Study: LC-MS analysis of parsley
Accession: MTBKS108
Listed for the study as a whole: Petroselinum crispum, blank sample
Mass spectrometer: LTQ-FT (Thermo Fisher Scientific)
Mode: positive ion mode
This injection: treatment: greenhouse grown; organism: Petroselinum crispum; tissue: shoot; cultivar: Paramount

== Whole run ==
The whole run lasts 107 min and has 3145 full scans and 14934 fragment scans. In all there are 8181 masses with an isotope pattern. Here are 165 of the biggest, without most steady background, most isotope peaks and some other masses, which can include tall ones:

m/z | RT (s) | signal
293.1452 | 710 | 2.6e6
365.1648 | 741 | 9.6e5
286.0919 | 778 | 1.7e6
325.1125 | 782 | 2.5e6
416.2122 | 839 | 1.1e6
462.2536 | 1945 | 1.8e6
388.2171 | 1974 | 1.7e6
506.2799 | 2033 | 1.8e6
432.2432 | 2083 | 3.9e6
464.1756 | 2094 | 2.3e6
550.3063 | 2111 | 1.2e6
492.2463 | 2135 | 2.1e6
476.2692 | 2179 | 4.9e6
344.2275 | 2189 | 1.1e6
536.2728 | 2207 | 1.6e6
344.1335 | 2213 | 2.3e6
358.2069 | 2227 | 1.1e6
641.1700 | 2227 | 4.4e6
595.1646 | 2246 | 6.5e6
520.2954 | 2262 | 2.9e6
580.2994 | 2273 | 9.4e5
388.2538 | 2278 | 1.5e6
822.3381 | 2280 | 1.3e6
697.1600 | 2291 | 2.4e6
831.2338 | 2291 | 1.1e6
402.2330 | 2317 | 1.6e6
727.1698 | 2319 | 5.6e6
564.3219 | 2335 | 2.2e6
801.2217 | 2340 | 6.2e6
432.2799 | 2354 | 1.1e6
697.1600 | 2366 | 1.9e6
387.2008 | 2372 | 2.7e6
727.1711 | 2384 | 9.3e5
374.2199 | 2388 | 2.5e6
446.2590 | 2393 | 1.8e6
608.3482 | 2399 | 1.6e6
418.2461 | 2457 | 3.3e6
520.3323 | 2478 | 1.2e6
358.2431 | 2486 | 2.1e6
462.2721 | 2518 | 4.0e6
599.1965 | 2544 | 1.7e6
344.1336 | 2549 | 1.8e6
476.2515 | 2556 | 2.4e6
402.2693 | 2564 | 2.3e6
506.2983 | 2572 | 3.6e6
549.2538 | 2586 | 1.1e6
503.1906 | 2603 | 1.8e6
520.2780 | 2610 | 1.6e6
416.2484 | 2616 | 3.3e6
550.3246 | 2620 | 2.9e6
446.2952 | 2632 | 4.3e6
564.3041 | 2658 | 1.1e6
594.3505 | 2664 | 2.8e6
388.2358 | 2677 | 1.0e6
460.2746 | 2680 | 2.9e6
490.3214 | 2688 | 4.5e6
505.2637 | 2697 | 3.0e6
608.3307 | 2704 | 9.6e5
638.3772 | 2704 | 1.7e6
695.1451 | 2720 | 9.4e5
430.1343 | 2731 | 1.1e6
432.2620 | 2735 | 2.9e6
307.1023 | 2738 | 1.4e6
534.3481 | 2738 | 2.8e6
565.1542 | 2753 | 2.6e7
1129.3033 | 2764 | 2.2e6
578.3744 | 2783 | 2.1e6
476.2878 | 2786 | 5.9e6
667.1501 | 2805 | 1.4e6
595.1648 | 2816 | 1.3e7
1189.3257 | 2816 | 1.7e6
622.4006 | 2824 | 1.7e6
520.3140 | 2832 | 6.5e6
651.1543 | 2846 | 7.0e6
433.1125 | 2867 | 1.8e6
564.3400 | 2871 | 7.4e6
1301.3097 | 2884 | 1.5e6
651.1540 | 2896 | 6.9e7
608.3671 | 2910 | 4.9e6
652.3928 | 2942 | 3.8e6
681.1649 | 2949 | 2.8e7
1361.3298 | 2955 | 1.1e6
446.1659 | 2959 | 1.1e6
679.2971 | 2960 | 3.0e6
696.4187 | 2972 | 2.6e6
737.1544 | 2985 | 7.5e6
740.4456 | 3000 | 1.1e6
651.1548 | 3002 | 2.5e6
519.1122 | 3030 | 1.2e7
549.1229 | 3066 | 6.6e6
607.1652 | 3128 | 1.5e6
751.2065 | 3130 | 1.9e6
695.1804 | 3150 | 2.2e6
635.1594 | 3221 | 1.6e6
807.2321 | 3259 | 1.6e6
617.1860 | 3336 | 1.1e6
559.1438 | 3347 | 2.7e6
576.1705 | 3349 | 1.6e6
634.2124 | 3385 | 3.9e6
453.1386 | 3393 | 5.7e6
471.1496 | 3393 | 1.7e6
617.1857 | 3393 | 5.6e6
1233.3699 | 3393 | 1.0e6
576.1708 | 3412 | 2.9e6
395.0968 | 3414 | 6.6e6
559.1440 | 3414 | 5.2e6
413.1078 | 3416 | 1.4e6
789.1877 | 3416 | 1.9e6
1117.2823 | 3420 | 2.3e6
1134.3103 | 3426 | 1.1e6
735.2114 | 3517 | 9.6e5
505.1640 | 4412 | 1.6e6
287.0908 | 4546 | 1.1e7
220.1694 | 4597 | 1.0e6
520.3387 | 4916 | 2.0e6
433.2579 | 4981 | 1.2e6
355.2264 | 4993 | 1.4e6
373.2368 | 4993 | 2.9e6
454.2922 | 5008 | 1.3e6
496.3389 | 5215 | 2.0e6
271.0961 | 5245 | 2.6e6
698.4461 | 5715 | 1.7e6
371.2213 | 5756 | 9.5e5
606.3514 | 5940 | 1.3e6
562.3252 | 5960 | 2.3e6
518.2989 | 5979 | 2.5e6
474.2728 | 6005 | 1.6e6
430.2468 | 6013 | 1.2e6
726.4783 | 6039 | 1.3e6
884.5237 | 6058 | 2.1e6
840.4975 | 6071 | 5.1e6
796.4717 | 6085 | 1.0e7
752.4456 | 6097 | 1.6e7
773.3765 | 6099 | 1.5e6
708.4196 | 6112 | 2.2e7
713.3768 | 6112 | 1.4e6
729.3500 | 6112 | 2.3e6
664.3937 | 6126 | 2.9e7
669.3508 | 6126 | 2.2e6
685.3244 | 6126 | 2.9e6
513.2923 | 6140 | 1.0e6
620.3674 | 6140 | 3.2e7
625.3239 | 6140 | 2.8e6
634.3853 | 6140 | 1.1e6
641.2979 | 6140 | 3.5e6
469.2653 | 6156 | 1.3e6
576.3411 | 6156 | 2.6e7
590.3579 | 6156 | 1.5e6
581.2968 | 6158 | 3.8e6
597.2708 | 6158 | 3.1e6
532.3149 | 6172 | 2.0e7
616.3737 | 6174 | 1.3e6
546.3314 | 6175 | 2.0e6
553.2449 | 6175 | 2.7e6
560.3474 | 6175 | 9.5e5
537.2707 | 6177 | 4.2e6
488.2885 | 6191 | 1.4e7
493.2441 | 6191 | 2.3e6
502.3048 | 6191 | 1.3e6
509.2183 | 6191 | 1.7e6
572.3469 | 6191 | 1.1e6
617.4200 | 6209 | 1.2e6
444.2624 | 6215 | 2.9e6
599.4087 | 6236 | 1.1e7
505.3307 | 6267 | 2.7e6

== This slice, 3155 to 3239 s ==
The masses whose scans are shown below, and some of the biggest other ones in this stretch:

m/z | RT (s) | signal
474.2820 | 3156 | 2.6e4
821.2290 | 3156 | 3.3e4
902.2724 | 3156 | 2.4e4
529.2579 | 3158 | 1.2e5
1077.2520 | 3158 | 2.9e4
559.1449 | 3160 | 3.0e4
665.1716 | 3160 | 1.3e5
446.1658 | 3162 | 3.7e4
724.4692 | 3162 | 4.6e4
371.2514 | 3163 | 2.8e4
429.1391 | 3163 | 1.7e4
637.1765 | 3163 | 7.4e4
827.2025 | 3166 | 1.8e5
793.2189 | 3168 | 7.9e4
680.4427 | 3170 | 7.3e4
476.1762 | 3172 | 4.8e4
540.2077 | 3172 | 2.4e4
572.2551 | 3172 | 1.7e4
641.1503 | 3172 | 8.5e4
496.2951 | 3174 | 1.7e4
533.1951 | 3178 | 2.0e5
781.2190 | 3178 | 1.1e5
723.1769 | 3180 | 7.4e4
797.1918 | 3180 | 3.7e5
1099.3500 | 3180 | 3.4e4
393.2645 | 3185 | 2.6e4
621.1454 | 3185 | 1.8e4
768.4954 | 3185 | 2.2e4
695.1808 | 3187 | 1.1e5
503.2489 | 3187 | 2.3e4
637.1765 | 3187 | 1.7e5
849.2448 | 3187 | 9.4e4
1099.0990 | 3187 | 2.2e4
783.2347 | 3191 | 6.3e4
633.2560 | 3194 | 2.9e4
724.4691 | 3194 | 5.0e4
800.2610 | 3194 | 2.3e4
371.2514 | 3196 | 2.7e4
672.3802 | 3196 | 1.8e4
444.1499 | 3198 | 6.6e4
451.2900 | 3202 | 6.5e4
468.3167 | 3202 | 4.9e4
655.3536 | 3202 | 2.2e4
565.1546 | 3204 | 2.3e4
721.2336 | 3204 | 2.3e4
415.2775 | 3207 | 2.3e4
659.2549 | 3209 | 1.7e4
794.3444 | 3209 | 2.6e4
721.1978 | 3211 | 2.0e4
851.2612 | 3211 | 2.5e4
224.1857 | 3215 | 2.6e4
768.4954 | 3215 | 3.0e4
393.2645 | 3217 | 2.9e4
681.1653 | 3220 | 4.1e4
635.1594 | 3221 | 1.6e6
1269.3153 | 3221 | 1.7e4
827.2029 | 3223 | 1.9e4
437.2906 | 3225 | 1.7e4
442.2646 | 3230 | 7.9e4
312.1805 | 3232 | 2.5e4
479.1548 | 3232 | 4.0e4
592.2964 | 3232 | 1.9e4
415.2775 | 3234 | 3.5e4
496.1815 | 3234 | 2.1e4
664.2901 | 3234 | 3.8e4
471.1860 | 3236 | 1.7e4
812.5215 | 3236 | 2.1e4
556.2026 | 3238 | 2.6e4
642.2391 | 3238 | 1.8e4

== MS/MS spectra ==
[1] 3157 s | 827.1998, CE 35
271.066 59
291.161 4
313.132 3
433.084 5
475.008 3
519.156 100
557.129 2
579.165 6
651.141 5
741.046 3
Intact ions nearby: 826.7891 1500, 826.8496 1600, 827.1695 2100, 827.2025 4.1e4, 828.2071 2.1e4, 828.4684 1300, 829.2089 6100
Ion formula C39H39O20+; adduct and structure open. This scan alone may not settle the call.

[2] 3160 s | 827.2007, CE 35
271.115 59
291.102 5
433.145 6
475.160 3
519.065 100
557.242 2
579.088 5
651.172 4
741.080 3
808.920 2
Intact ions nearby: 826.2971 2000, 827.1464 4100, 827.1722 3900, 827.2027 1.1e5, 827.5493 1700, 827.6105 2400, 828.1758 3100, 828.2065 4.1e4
Ion formula C39H39O20+; adduct and structure open. This scan alone may not settle the call.

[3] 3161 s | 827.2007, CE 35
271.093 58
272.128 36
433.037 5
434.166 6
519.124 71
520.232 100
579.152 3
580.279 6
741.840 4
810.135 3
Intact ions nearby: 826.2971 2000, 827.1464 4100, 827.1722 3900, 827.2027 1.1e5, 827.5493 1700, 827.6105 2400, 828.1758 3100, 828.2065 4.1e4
Ion formula C39H39O20+; adduct and structure open. This scan alone may not settle the call.

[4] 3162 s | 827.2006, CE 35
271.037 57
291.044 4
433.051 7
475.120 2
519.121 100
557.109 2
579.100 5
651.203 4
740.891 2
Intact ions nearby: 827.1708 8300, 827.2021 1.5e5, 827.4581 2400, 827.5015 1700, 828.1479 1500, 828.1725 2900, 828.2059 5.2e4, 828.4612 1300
C39H39O20+; most likely C39H38O20 as [M+H]+. No structure assigned. This scan alone may not settle the call.

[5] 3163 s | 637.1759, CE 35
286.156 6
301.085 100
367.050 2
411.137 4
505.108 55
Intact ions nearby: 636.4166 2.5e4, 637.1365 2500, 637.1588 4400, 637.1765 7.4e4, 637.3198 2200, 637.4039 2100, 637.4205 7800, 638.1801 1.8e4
Ion formula C29H33O16+; adduct and structure open. This scan alone may not settle the call.

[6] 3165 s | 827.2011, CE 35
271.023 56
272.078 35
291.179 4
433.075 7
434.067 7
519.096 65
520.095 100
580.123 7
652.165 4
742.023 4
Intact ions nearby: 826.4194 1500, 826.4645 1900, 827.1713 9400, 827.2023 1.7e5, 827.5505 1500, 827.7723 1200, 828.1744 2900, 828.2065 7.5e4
Ion formula C39H39O20+; adduct and structure open. This scan alone may not settle the call.

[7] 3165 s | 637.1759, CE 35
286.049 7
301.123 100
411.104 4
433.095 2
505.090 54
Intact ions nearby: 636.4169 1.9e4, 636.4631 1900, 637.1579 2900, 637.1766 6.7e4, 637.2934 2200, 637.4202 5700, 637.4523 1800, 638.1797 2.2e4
Ion formula C29H33O16+; adduct and structure open. This scan alone may not settle the call.

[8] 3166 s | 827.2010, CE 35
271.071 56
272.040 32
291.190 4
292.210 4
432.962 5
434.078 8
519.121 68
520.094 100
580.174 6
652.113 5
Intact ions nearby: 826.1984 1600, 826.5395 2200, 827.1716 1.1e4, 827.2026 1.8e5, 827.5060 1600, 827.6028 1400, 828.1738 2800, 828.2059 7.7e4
Ion formula C39H39O20+; adduct and structure open. This scan alone may not settle the call.

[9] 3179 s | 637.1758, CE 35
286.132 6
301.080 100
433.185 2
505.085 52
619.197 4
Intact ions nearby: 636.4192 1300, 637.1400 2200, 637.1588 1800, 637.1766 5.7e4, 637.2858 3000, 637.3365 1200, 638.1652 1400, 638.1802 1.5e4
Tentative composition C29H33O16+. This scan alone may not settle the call. Much of the strong signal is not assigned to this ion.

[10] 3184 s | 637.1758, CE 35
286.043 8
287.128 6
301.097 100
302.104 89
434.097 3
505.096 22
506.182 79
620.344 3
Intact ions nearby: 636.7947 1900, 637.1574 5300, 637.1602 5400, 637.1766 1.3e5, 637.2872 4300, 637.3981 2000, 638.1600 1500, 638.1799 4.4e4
Tentative composition C29H33O16+. This scan alone may not settle the call. Much of the strong signal is not assigned to this ion.

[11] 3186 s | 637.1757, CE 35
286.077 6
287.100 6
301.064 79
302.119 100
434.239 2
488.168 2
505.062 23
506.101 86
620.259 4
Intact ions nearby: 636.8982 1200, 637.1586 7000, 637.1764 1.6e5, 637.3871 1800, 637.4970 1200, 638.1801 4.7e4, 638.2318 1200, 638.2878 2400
Tentative composition C29H33O16+. This scan alone may not settle the call.

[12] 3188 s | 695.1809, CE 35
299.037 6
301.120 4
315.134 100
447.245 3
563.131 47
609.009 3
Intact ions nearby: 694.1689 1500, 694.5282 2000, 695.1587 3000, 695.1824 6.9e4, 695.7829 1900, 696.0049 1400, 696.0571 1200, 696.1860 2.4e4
Formula candidates: C25H36N4O17P+ 0.09.

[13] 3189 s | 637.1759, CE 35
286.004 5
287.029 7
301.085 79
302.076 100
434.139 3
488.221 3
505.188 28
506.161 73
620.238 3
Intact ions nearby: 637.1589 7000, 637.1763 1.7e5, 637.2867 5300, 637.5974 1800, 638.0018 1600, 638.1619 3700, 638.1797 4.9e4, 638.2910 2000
Tentative composition C29H33O16+. This scan alone may not settle the call.

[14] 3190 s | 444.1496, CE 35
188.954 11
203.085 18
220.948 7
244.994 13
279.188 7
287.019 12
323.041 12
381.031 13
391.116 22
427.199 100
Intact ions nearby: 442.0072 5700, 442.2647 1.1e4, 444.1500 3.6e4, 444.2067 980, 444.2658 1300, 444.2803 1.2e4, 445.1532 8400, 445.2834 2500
Ion formula C19H26NO11+; adduct and structure open. This scan alone may not settle the call. Much of the strong signal is not assigned to this ion.

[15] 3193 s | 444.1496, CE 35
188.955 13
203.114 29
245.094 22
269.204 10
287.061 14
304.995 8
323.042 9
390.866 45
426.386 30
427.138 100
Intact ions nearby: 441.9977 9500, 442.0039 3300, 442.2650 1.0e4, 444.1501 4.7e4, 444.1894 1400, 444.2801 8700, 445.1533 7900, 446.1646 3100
Ion formula C19H26NO11+; adduct and structure open. This scan alone may not settle the call. Much of the strong signal is not assigned to this ion.

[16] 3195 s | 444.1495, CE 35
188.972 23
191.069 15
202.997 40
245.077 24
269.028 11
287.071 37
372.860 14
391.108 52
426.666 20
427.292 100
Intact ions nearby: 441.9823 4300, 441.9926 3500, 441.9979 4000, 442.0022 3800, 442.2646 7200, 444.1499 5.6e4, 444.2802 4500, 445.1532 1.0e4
Ion formula C19H26NO11+; adduct and structure open. This scan alone may not settle the call. Much of the strong signal is not assigned to this ion.

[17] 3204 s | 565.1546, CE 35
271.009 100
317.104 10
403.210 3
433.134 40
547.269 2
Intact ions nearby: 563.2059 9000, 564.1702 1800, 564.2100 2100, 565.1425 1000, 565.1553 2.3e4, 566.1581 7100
Ion formula C26H29O14+; adduct and structure open. This scan alone may not settle the call.

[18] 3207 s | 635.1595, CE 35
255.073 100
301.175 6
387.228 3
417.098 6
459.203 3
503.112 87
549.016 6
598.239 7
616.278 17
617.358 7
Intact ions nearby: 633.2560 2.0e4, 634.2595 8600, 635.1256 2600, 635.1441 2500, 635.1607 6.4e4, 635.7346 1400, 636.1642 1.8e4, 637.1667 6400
Ion formula C29H31O16+; adduct and structure open. This scan alone may not settle the call. Much of the strong signal is not assigned to this ion.

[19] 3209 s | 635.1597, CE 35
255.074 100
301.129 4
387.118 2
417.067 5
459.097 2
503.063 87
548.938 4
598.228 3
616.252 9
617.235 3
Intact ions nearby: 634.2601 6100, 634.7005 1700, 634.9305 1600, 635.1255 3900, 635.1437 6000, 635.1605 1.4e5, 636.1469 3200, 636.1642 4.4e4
Ion formula C29H31O16+; adduct and structure open. This scan alone may not settle the call. Much of the strong signal is not assigned to this ion.

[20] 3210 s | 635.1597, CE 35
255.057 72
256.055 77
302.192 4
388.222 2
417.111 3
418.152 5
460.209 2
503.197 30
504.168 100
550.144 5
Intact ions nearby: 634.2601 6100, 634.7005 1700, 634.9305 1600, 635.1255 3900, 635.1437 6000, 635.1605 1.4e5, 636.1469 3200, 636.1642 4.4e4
Ion formula C29H31O16+; adduct and structure open. This scan alone may not settle the call. Much of the strong signal is not assigned to this ion.

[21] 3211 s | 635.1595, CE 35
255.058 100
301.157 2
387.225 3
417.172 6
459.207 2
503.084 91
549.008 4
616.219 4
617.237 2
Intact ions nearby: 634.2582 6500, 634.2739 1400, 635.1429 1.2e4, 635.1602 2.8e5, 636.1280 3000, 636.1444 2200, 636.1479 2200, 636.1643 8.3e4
Ion formula C29H31O16+; adduct and structure open. This scan alone may not settle the call. Much of the strong signal is not assigned to this ion.

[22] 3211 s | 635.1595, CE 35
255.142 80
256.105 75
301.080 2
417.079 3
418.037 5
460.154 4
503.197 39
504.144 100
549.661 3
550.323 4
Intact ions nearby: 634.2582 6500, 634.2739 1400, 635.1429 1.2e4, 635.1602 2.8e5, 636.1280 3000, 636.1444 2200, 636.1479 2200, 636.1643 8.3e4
Ion formula C29H31O16+; adduct and structure open. This scan alone may not settle the call.

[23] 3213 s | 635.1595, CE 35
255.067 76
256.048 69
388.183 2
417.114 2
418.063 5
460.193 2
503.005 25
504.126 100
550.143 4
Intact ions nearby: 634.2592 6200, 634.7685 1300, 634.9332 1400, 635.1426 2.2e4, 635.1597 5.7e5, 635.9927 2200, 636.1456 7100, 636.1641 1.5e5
Ion formula C29H31O16+; adduct and structure open. This scan alone may not settle the call.

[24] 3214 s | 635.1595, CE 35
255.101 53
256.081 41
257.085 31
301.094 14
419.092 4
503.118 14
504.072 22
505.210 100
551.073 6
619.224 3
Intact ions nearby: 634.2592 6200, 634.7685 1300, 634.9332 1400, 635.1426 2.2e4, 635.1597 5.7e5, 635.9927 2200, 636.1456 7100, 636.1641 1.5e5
Losses from the precursor: C5H8O4 to 503.118. Ion formula C29H31O16+; adduct and structure open. This scan alone may not settle the call.

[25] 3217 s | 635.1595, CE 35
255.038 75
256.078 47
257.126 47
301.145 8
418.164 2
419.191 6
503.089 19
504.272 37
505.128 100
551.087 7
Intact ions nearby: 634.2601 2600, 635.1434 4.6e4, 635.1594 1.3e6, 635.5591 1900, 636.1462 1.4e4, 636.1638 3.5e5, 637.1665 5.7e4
Ion formula C29H31O16+; adduct and structure open. This scan alone may not settle the call. Much of the strong signal is not assigned to this ion.

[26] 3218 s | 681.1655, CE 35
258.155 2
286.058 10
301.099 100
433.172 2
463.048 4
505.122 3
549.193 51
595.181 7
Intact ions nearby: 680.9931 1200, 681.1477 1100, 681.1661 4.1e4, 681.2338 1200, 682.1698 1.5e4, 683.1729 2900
Ion formula C30H33O18+; adduct and structure open. This scan alone may not settle the call.

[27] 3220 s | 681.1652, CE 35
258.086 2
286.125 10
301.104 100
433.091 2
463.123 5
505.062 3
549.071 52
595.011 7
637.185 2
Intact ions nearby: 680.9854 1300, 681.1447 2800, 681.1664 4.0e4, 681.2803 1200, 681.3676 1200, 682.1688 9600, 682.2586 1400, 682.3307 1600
Ion formula C30H33O18+; adduct and structure open. This scan alone may not settle the call.

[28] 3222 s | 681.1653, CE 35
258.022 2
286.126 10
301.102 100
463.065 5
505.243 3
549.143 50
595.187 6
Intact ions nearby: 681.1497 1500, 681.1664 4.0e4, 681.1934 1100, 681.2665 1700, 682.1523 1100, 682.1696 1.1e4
Tentative composition C30H33O18+. This scan alone may not settle the call.

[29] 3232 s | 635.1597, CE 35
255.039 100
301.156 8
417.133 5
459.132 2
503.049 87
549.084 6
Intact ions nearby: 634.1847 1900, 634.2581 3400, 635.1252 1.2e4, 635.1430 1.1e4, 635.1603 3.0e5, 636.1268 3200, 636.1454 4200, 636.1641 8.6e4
Ion formula C29H31O16+; adduct and structure open. This scan alone may not settle the call. Much of the strong signal is not assigned to this ion.

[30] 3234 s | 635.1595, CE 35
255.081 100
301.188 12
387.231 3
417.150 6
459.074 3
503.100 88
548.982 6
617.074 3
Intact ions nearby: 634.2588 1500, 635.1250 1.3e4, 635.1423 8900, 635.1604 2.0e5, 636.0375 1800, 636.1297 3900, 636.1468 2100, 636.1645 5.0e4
C29H31O16+; most likely C29H30O16 as [M+H]+. No structure assigned. This scan alone may not settle the call.

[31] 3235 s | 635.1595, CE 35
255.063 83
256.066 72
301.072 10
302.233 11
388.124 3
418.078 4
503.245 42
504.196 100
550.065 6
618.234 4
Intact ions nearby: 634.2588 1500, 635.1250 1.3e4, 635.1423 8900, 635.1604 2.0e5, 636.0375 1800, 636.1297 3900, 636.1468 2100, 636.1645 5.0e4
Ion formula C29H31O16+; adduct and structure open. This scan alone may not settle the call. Much of the strong signal is not assigned to this ion.

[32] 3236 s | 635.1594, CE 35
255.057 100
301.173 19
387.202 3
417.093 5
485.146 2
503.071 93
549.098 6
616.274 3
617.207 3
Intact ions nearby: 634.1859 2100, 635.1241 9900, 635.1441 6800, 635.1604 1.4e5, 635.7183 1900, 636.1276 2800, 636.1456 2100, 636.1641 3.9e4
Ion formula C29H31O16+; adduct and structure open. This scan alone may not settle the call. Much of the strong signal is not assigned to this ion.

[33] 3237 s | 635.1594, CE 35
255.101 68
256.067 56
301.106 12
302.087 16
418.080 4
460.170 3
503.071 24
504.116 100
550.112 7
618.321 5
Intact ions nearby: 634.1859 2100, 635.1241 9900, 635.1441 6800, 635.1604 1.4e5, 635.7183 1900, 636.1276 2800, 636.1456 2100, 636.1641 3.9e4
Ion formula C29H31O16+; adduct and structure open. This scan alone may not settle the call. Much of the strong signal is not assigned to this ion.

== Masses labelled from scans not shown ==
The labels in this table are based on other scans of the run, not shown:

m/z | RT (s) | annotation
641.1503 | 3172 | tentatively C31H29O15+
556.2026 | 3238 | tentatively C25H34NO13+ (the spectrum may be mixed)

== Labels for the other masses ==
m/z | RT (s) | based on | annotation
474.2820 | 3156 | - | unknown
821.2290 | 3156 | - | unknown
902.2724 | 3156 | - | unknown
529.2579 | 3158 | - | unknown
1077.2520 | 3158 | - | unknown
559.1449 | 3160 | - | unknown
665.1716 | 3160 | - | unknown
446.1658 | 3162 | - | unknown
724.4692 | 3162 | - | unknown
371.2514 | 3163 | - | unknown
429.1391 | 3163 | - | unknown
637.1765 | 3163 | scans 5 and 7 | probably C29H33O16+
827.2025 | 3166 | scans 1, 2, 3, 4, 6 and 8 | probably C39H38O20 [M+H]+
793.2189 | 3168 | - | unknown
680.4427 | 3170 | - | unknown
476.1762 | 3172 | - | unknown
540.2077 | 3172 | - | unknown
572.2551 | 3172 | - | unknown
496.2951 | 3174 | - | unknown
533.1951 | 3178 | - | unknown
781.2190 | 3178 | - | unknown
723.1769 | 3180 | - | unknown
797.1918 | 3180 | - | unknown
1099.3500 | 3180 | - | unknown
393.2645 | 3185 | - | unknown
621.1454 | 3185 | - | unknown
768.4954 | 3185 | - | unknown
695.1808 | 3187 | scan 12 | unknown
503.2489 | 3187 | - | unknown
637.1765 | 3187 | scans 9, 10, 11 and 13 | tentatively C29H33O16+ (the spectrum may be mixed)
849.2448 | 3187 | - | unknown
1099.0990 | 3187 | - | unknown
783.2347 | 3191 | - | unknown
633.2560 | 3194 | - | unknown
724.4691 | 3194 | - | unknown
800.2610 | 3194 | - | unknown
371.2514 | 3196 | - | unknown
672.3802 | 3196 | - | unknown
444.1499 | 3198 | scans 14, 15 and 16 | probably C19H26NO11+ (the spectrum may be mixed)
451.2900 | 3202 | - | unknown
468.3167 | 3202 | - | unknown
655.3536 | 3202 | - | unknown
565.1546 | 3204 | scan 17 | probably C26H29O14+
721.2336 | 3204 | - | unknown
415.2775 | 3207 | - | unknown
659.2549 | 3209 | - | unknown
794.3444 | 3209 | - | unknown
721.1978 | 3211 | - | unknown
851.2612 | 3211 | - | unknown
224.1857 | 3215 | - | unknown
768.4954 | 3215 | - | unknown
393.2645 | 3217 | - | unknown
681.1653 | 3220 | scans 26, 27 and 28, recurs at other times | probably C30H33O18+ (perhaps background, or a peak's tail)
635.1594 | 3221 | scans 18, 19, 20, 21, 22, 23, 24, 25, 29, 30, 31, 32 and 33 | probably C29H30O16 [M+H]+
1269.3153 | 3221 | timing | probably [2M+H]+ of the molecule that gives 635.1594 (C29H30O16)
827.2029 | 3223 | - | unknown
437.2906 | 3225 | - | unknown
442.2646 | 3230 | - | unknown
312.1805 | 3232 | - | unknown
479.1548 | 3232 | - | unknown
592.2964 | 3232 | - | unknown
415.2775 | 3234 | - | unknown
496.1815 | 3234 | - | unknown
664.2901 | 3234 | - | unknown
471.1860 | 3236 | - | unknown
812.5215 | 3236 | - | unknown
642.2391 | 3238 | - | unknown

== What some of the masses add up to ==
- At 3221 s, 2 masses probably come from one molecule, C29H30O16: 635.1594 [M+H]+ and 1269.3153 [2M+H]+.